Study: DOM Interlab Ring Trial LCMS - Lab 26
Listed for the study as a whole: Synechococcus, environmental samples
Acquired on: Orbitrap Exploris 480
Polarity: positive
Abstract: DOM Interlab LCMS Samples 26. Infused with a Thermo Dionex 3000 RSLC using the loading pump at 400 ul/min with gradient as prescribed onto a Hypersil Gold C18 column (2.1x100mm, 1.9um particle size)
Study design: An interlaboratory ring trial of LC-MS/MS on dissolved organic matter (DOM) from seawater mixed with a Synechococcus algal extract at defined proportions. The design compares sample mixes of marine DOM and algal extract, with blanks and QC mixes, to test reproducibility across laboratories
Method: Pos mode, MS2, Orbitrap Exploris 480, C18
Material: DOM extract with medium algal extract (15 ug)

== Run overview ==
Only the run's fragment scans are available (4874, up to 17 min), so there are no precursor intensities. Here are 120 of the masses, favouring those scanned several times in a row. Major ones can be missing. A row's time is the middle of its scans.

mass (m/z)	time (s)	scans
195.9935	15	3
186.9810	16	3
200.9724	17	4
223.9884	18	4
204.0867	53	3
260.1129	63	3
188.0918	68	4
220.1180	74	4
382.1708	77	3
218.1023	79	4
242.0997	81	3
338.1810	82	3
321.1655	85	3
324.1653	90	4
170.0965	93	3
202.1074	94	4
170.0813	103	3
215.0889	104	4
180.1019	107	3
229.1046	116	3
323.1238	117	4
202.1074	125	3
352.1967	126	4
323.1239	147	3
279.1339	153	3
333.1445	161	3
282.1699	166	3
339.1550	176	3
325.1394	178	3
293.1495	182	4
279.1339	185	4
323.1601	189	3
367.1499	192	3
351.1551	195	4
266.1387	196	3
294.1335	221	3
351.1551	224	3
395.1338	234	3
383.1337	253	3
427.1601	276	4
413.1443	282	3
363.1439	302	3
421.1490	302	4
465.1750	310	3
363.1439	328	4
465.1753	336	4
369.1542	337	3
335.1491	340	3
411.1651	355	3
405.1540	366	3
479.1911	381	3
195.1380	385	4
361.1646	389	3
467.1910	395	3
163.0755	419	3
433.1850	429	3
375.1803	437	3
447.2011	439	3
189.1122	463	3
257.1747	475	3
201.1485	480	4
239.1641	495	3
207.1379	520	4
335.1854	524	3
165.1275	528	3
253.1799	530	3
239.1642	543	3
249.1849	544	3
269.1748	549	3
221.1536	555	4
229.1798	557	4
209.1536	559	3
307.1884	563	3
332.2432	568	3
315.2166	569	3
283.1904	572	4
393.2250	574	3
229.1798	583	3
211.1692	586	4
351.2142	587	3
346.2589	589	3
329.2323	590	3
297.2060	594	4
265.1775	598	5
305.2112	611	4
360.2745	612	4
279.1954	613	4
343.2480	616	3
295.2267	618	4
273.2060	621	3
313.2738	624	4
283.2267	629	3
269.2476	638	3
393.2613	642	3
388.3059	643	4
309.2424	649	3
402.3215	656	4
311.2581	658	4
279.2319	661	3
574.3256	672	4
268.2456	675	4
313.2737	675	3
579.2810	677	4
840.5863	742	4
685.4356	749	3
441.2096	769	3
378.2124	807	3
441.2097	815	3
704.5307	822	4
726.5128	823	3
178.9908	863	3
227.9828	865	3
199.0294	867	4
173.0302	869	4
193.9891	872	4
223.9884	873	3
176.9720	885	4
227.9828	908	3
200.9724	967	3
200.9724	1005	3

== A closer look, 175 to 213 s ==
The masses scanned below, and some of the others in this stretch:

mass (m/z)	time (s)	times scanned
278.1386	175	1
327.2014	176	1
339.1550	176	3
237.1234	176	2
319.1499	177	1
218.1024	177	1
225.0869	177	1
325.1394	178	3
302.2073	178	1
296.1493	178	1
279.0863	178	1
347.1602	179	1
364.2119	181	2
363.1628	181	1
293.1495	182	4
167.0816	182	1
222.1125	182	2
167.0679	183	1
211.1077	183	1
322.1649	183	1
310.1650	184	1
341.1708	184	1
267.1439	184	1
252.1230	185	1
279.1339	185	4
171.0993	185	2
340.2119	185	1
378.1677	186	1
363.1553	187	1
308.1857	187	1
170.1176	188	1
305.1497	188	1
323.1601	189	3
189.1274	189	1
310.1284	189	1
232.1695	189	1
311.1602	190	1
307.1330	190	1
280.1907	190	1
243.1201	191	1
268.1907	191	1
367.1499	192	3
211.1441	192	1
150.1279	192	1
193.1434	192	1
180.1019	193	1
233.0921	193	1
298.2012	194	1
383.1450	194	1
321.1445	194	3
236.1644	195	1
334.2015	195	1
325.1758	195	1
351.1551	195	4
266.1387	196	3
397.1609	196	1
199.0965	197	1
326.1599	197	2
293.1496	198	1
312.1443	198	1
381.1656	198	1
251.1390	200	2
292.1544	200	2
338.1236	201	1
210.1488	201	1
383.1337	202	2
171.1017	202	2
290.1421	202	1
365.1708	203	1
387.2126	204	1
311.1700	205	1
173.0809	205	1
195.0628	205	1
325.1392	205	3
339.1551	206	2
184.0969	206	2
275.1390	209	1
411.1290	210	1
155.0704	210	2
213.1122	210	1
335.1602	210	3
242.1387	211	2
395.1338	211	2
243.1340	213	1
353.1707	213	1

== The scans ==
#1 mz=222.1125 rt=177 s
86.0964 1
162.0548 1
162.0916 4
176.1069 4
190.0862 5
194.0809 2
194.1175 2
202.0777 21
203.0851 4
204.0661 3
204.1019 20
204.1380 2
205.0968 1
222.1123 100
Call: Composition C12H16NO3+; not identified further. (p = 0.99).
Annotated peaks: 222.1123 precursor; 204.1019 C12H14NO2+ (loss of H2O); 194.1175 C11H16NO2+ (loss of CO); 194.0809 C10H12NO3+ (loss of C2H4); 190.0862 C11H12NO2+ (loss of CH4O); 176.1069 C11H14NO+ (loss of CH2O2); 162.0916 C10H12NO+ (loss of C2H4O2); 162.0548 C9H8NO2+ (loss of C3H8O); 86.0964 C5H12N+ (loss of C7H4O3)

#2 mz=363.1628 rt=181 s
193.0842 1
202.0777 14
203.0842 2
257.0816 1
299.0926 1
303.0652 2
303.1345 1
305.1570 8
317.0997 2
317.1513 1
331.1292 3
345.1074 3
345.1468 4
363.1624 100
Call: Probably not a sample metabolite as such: calcium adduct ion, CaC14H31N2O4S+. (p = 0.64)

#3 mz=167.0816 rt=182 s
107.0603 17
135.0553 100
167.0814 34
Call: Composition C8H11N2O2+; not identified further. (p = 1.00).
Annotated peaks: 167.0814 precursor; 135.0553 C7H7N2O+ (loss of CH4O); 107.0603 C6H7N2+ (loss of C2H4O2)

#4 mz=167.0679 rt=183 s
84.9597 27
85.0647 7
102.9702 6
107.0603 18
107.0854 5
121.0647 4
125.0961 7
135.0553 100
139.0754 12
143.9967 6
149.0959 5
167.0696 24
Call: Low-mass fragments fit 107.0603 C6H7N2+, 85.0647 C5H9O+. No formula scored well. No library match.

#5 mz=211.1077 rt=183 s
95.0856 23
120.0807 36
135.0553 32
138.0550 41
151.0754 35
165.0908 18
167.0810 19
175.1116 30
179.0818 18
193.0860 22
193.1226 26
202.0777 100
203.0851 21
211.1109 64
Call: Ion formula probably C10H15N2O3+. This spectrum alone may not be enough to confirm it. (p = 0.84).
Annotated peaks: 179.0818 C9H11N2O2+ (loss of CH4O); 167.0810 C8H11N2O2+ (loss of C2H4O); 151.0754 C9H11O2+ (loss of CH4N2O); 138.0550 C7H8NO2+ (loss of C3H7NO); 135.0553 C7H7N2O+ (loss of C3H8O2); 120.0807 C8H10N+ (loss of C2H5NO3); 95.0856 C7H11+ (loss of C3H4N2O3)

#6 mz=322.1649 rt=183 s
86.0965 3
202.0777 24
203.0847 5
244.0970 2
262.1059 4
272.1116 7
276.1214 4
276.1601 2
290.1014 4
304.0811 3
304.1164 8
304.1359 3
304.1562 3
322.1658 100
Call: Ion formula probably C17H24NO5+. This spectrum alone may not be enough to confirm it.

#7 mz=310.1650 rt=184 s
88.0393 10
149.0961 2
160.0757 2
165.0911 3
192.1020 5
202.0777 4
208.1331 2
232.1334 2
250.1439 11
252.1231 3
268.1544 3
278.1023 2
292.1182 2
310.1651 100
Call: Composition C16H24NO5+; not identified further. (p = 1.00).
Annotated peaks: 310.1651 precursor; 268.1544 C14H22NO4+ (loss of C2H2O); 252.1231 C13H18NO4+ (loss of C3H6O); 250.1439 C14H20NO3+ (loss of C2H4O2); 232.1334 C14H18NO2+ (loss of C2H6O3); 208.1331 C12H18NO2+ (loss of C4H6O3); 192.1020 C11H14NO2+ (loss of C5H10O3); 165.0911 C10H13O2+ (loss of C6H11NO3); 160.0757 C10H10NO+ (loss of C6H14O4); 149.0961 C10H13O+ (loss of C6H11NO4); 88.0393 C3H6NO2+

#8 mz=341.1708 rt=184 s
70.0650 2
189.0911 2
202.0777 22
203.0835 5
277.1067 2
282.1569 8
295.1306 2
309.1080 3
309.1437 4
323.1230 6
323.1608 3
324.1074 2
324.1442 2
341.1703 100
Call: Losses from the precursor: NH3 to 324.1442, H2O to 323.1608, CH4O to 309.1437. Candidate ion formulas, none certain: C16H25N2O6+, score 0.89. The first would be C16H24N2O6 as [M+H]+. Under C16H25N2O6+: assigned product ions: 324.1442 C16H22NO6+, 323.1608 C16H23N2O5+, 309.1437 C15H21N2O5+, 277.1067 C15H17O5+, 189.0911 C12H13O2+, 70.0650 C4H8N+. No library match.

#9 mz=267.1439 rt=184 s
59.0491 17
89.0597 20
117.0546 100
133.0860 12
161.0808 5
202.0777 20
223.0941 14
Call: C11H23O7+; most likely C11H22O7 as [M+H]+. No structure assigned. (p = 0.95). Likely class: Carboxylic acids and derivatives.
Ranked candidates for C11H22O7 [M+H]+: COC(=O)COCCOCCOCCOCCO, p=22%; other, p=78%
Annotated peaks: 161.0808 C7H13O4+ (loss of C4H10O3); 133.0860 C6H13O3+ (loss of C5H10O4); 117.0546 C5H9O3+ (loss of C6H14O4); 89.0597 C4H9O2+ (loss of C7H14O5); 59.0491 C3H7O+

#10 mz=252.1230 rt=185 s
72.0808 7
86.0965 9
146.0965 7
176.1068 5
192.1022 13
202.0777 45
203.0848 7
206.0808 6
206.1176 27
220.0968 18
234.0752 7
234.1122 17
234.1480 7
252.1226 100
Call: C13H18NO4+; most likely C13H17NO4 as [M+H]+. No structure assigned. (p = 0.95).
Annotated peaks: 252.1226 precursor; 234.1122 C13H16NO3+ (loss of H2O); 220.0968 C12H14NO3+ (loss of CH4O); 206.1176 C12H16NO2+ (loss of CH2O2); 206.0808 C11H12NO3+ (loss of C2H6O); 192.1022 C11H14NO2+ (loss of C2H4O2); 176.1068 C11H14NO+ (loss of C2H4O3); 146.0965 C10H12N+ (loss of C3H6O4); 86.0965 C5H12N+ (loss of C8H6O4); 72.0808 C4H10N+ (loss of C9H8O4)

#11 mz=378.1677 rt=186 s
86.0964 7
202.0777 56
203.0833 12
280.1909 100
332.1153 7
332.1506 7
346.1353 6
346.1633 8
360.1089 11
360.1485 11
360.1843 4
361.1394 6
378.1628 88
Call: Losses from the precursor: H3PO4 to 280.1909. Low-mass fragments fit 86.0964 C5H12N+. Candidate ion formulas, none certain: C16H29NO7P+, score 0.10. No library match.

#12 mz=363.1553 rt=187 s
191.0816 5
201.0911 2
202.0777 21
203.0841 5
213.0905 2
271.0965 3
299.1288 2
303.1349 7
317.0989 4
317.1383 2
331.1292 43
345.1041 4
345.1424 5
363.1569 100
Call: C18H23N2O6+; most likely C18H22N2O6 as [M+H]+. No structure assigned. (p = 0.84).
Annotated peaks: 363.1569 precursor; 331.1292 C17H19N2O5+ (loss of CH4O); 271.0965 C16H15O4+ (loss of C2H8N2O2); 213.0905 C14H13O2+ (loss of C4H10N2O4); 201.0911 C13H13O2+ (loss of C5H10N2O4); 191.0816 C10H11N2O2+ (loss of C8H12O4)

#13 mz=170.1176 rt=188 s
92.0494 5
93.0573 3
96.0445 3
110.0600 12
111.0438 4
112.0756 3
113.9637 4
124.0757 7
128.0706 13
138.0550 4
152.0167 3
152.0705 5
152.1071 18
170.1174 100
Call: Composition C9H16NO2+; not identified further. (p = 0.98).
Annotated peaks: 170.1174 precursor; 152.1071 C9H14NO+ (loss of H2O); 128.0706 C6H10NO2+ (loss of C3H6); 124.0757 C7H10NO+ (loss of C2H6O); 112.0756 C6H10NO+ (loss of C3H6O); 111.0438 C6H7O2+ (loss of C3H9N); 110.0600 C6H8NO+ (loss of C3H8O); 96.0445 C5H6NO+ (loss of C4H10O); 93.0573 C6H7N+•; 92.0494 C6H6N+

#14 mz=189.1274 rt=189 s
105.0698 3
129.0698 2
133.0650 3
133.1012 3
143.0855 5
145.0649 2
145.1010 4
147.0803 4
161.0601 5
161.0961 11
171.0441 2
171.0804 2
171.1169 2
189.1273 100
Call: Composition C13H17O+; not identified further. (p = 1.00).
Annotated peaks: 189.1273 precursor; 171.1169 C13H15+ (loss of H2O); 161.0961 C11H13O+ (loss of C2H4); 147.0803 C10H11O+ (loss of C3H6); 145.1010 C11H13+ (loss of C2H4O); 145.0649 C10H9O+ (loss of C3H8); 143.0855 C11H11+ (loss of C2H6O); 133.1012 C10H13+ (loss of C3H4O); 133.0650 C9H9O+ (loss of C4H8); 129.0698 C10H9+ (loss of C3H8O); 105.0698 C8H9+ (loss of C5H8O)

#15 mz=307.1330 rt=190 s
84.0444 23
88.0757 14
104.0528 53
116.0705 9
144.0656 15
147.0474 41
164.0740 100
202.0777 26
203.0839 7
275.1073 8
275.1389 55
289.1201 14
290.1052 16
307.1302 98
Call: Losses from the precursor: NH3 to 290.1052, C8H13NO5 to 104.0528. Low-mass fragments fit 144.0656 C6H10NO3+, 116.0705 C5H10NO2+, 88.0757 C4H10NO+, 84.0444 C4H6NO+. Often a marker: 84.0444 (glutamate or glutamine fragment); isomers are possible. No formula scored well. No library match.

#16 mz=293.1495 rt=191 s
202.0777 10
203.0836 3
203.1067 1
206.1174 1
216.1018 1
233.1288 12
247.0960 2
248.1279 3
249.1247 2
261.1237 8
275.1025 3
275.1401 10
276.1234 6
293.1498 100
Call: Composition C15H21N2O4+; not identified further. (p = 0.96).
Ranked candidates for C15H20N2O4 [M+H]+: Epiderstatin, CC1CC(C)C(O)=NC1=CC(=O)CC1CC(=O)N=C(O)C1, p=15%; Bripiodionen, CC(C)C1OC(=C2C(=O)C(CC(N)=O)N=C2O)C=CC1C, p=14%; COC(O)C1(C)C(C#N)=C(N)OC2=C1C(=O)CC(C)(C)C2, p=4%; other, p=67%
Annotated peaks: 293.1498 precursor; 276.1234 C15H18NO4+ (loss of NH3); 261.1237 C14H17N2O3+ (loss of CH4O); 248.1279 C14H18NO3+ (loss of CH3NO); 247.0960 C14H15O4+ (loss of CH6N2); 233.1288 C13H17N2O2+ (loss of C2H4O2); 216.1018 C13H14NO2+ (loss of C2H7NO2); 206.1174 C12H16NO2+ (loss of C3H5NO2); 203.1067 C13H15O2+ (loss of C2H6N2O2)

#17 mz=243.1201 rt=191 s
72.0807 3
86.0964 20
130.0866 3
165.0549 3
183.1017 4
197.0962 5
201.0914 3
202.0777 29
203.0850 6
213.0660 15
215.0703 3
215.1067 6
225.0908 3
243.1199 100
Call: Low-mass fragments fit 86.0964 C5H12N+, 72.0807 C4H10N+. Often a marker: 86.0964 (leucine or isoleucine immonium); isomers are possible. No formula scored well. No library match.

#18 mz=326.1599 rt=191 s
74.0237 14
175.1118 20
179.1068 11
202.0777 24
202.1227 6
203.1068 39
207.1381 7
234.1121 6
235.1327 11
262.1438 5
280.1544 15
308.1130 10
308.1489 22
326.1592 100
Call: C16H24NO6+; most likely C16H23NO6 as [M+H]+. No structure assigned. (p = 0.93). Likely class: Carboxylic acids and derivatives.
Annotated peaks: 326.1592 precursor; 308.1489 C16H22NO5+ (loss of H2O); 280.1544 C15H22NO4+ (loss of CH2O2); 262.1438 C15H20NO3+ (loss of CH2O2 + H2O); 235.1327 C14H19O3+ (loss of C2H5NO3); 234.1121 C13H16NO3+ (loss of C3H8O3); 207.1381 C13H19O2+ (loss of C3H5NO4); 203.1068 C13H15O2+ (loss of C3H9NO4); 202.1227 C13H16NO+ (loss of C3H8O5); 179.1068 C11H15O2+ (loss of C5H9NO4); 175.1118 C12H15O+ (loss of C4H9NO5); 74.0237 C2H4NO2+

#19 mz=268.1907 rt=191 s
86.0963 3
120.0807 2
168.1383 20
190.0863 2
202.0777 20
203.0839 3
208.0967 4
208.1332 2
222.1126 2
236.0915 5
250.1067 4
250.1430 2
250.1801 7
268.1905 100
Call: C15H26NO3+; most likely C15H25NO3 as [M+H]+. No structure assigned.

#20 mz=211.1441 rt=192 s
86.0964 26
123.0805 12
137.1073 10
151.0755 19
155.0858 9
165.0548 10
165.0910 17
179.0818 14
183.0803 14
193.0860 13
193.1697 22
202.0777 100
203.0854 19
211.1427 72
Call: Ion formula probably C11H19N2O2+.

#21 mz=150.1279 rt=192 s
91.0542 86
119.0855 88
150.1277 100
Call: Composition C10H16N+; not identified further. (p = 1.00). Likely class: Benzene and substituted derivatives.
Annotated peaks: 150.1277 precursor; 119.0855 C9H11+ (loss of CH5N); 91.0542 C7H7+ (loss of C3H9N)

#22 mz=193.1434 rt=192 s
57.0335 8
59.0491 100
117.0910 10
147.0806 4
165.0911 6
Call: C9H21O4+; most likely C9H20O4 as [M+H]+. No structure assigned. (p = 0.98). Likely class: Organooxygen compounds.
Ranked candidates for C9H20O4 [M+H]+: 2-[2-(2-hydroxypropoxy)propoxy]propan-1-ol, CC(O)COC(C)COC(C)CO, p=33%; 3-[3-(3-hydroxypropoxy)propoxy]propan-1-ol, OCCCOCCCOCCCO, p=7%; other, p=60%
Annotated peaks: 117.0910 C6H13O2+ (loss of C3H8O2); 59.0491 C3H7O+ (loss of C6H14O3); 57.0335 C3H5O+

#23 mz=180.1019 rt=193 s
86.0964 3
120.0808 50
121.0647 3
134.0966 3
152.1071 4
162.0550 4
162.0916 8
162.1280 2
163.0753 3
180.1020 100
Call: C10H14NO2+; most likely C10H13NO2 as [M+H]+. No structure assigned. (p = 0.94).
Ranked candidates for C10H13NO2 [M+H]+: Methyl l-phenylalaninate, COC(=O)C(N)Cc1ccccc1, p=15%; other, p=85%
Annotated peaks: 180.1020 precursor; 163.0753 C10H11O2+ (loss of NH3); 162.0916 C10H12NO+ (loss of H2O); 152.1071 C9H14NO+ (loss of CO); 134.0966 C9H12N+ (loss of CH2O2); 121.0647 C8H9O+ (loss of C2H5NO); 120.0808 C8H10N+ (loss of C2H4O2)

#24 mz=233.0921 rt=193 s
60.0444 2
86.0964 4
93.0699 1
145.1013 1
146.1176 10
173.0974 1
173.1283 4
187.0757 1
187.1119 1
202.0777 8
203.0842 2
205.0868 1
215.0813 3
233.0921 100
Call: Losses from the precursor: H2O to 215.0813. Low-mass fragments fit 145.1013 C11H13+, 93.0699 C7H9+, 60.0444 C2H6NO+. No formula scored well. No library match.

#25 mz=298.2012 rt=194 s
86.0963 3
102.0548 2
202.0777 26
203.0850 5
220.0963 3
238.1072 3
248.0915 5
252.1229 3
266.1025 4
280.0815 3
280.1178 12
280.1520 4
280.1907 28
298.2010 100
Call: Ion formula probably C16H28NO4+.

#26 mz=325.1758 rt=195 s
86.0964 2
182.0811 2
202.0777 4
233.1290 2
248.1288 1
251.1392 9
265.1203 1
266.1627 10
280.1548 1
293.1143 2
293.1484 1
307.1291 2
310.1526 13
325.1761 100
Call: C16H25N2O5+; most likely C16H24N2O5 as [M+H]+. No structure assigned. (p = 0.83).
Ranked candidates for C16H24N2O5 [M+H]+: COC1=C(NC2=CCCCC2)CC(O)(CO)CC1=NCC(=O)O (in silico), p=15%; other, p=85%
Annotated peaks: 325.1761 precursor; 310.1526 C15H22N2O5+•; 280.1548 C15H22NO4+ (loss of CH3NO); 266.1627 C14H22N2O3+•; 251.1392 C13H19N2O3+ (loss of C3H6O2); 248.1288 C14H18NO3+ (loss of C2H7NO2); 233.1290 C13H17N2O2+ (loss of C3H8O3); 182.0811 C9H12NO3+ (loss of C7H13NO2); 86.0964 C5H12N+

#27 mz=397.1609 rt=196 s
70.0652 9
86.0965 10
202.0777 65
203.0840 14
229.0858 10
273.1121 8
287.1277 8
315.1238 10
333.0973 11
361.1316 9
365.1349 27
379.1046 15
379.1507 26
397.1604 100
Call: Ion formula probably C18H25N2O8+. (p = 0.56).
Annotated peaks: 397.1604 precursor; 379.1507 C18H23N2O7+ (loss of H2O); 365.1349 C17H21N2O7+ (loss of CH4O); 333.0973 C17H17O7+; 287.1277 C17H19O4+ (loss of CH6N2O4); 273.1121 C16H17O4+ (loss of C2H8N2O4); 229.0858 C14H13O3+ (loss of C4H12N2O5); 86.0965 C5H12N+; 70.0652 C4H8N+

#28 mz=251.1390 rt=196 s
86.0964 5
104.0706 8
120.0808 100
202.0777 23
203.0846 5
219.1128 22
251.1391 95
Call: C13H19N2O3+; most likely C13H18N2O3 as [M+H]+. No structure assigned. (p = 0.98). Likely class: Carboxylic acids and derivatives.
Annotated peaks: 251.1391 precursor; 219.1128 C12H15N2O2+ (loss of CH4O); 120.0808 C8H10N+ (loss of C5H9NO3); 104.0706 C4H10NO2+ (loss of C9H9NO); 86.0964 C5H12N+ (loss of C8H7NO3)

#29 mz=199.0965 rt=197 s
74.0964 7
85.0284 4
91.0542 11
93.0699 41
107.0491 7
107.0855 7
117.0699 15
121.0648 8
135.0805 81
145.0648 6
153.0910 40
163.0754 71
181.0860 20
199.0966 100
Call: Composition C10H15O4+; not identified further. (p = 1.00).
Annotated peaks: 199.0966 precursor; 181.0860 C10H13O3+ (loss of H2O); 163.0754 C10H11O2+ (loss of 2 H2O); 153.0910 C9H13O2+ (loss of CH2O2); 145.0648 C10H9O+ (loss of 3 H2O); 135.0805 C9H11O+ (loss of CH2O2 + H2O); 121.0648 C8H9O+ (loss of C2H6O3); 117.0699 C9H9+; 107.0855 C8H11+ (loss of C2H4O4); 107.0491 C7H7O+ (loss of C3H8O3); 93.0699 C7H9+ (loss of C3H6O4); 91.0542 C7H7+ (loss of C3H8O4); 85.0284 C4H5O2+ (loss of C6H10O2)

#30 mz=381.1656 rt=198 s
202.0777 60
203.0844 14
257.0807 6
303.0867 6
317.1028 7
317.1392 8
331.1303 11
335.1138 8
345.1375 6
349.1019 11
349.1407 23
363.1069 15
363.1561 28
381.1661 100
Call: Ion formula probably C18H25N2O7+. This scan alone may not settle the call. (p = 0.80).
Annotated peaks: 381.1661 precursor; 363.1561 C18H23N2O6+ (loss of H2O); 317.1028 C17H17O6+; 303.0867 C16H15O6+; 257.0807 C15H13O4+

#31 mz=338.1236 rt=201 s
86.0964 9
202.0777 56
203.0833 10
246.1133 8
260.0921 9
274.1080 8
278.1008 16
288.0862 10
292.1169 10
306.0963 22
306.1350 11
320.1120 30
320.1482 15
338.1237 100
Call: Ion formula probably C16H20NO7+.

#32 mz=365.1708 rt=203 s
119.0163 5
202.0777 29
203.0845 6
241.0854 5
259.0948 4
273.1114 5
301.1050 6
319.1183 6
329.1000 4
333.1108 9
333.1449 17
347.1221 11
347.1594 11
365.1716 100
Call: Ion formula probably C18H25N2O6+. This ion alone may not settle the call. (p = 0.51).
Annotated peaks: 365.1716 precursor; 347.1594 C18H23N2O5+ (loss of H2O); 333.1449 C17H21N2O5+ (loss of CH4O); 319.1183 C17H19O6+ (loss of CH6N2); 273.1114 C16H17O4+ (loss of C2H8N2O2); 241.0854 C15H13O3+

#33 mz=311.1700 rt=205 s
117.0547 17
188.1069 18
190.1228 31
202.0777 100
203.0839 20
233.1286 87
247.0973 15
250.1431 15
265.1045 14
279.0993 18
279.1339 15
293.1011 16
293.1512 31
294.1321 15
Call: Low-mass fragments fit 117.0547 C5H9O3+. No formula scored well. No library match.

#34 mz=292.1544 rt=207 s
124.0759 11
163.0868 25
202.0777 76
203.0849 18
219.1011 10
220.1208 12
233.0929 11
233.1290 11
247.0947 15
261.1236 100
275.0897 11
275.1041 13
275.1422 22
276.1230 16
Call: Low-mass fragments fit 124.0759 C7H10NO+. No formula scored well. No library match.

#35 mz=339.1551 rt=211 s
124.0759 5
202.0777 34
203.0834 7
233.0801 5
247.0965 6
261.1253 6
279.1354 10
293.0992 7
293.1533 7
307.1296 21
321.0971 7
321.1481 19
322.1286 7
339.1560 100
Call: Composition C16H23N2O6+; not identified further. This scan alone may not settle the call.

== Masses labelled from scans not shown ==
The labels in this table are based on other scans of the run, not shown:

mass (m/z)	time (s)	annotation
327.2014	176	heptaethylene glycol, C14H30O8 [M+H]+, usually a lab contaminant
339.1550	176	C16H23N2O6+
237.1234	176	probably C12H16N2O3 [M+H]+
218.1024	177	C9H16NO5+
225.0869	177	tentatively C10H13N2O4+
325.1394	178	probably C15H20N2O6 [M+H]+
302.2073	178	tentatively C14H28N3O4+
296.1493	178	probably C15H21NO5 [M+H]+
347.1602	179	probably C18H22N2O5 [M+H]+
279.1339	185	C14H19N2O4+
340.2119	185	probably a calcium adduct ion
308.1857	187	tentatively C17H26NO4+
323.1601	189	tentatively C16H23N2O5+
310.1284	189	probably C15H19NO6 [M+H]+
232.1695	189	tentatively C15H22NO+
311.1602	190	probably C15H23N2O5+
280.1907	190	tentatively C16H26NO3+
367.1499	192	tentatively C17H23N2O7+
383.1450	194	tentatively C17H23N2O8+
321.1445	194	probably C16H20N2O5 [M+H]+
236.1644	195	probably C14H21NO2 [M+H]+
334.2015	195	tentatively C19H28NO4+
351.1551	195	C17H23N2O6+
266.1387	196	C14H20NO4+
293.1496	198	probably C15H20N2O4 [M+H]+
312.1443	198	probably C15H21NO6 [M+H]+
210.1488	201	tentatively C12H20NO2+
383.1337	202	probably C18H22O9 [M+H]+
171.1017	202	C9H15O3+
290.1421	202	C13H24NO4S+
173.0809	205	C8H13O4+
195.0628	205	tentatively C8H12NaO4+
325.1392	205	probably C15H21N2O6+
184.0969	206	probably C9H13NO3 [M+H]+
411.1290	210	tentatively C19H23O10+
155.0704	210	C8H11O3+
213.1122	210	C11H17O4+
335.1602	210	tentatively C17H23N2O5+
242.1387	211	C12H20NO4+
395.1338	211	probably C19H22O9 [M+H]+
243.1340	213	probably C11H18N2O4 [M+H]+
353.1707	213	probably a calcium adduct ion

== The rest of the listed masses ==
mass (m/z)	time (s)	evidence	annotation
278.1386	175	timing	probably [M+H-H2O]+ of the molecule that gives 296.1493 (C15H21NO5)
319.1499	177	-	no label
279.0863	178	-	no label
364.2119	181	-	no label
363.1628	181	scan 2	probably a calcium adduct ion
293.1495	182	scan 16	C15H21N2O4+
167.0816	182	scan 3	C8H11N2O2+
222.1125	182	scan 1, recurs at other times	C12H16NO3+ (perhaps background, or a peak's tail)
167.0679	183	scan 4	no label
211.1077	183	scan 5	tentatively C10H15N2O3+
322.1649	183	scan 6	tentatively C17H24NO5+
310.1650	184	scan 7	C16H24NO5+
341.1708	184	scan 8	no label
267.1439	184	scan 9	probably C11H22O7 [M+H]+
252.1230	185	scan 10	probably C13H17NO4 [M+H]+
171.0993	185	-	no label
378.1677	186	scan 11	no label
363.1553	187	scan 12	probably C18H22N2O6 [M+H]+
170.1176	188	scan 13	C9H16NO2+
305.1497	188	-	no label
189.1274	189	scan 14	C13H17O+
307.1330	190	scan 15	no label
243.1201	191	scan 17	no label
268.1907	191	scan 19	probably C15H25NO3 [M+H]+
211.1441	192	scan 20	tentatively C11H19N2O2+
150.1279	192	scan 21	C10H16N+
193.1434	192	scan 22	probably C9H20O4 [M+H]+
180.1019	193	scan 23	probably C10H13NO2 [M+H]+
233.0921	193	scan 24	no label
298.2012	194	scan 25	tentatively C16H28NO4+
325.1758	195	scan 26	probably C16H24N2O5 [M+H]+
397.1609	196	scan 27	tentatively C18H25N2O8+
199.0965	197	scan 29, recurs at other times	C10H15O4+ (perhaps background, or a peak's tail)
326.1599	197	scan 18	probably C16H23NO6 [M+H]+
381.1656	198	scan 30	tentatively C18H25N2O7+
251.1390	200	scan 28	probably C13H18N2O3 [M+H]+
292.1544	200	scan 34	no label
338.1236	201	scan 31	tentatively C16H20NO7+
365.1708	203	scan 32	tentatively C18H25N2O6+
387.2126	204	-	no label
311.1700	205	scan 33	no label
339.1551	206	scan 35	probably C16H23N2O6+
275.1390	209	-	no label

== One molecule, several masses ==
- At 178 s, 2 masses probably come from one molecule, C15H21NO5: 296.1493 [M+H]+ and 278.1386 [M+H-H2O]+.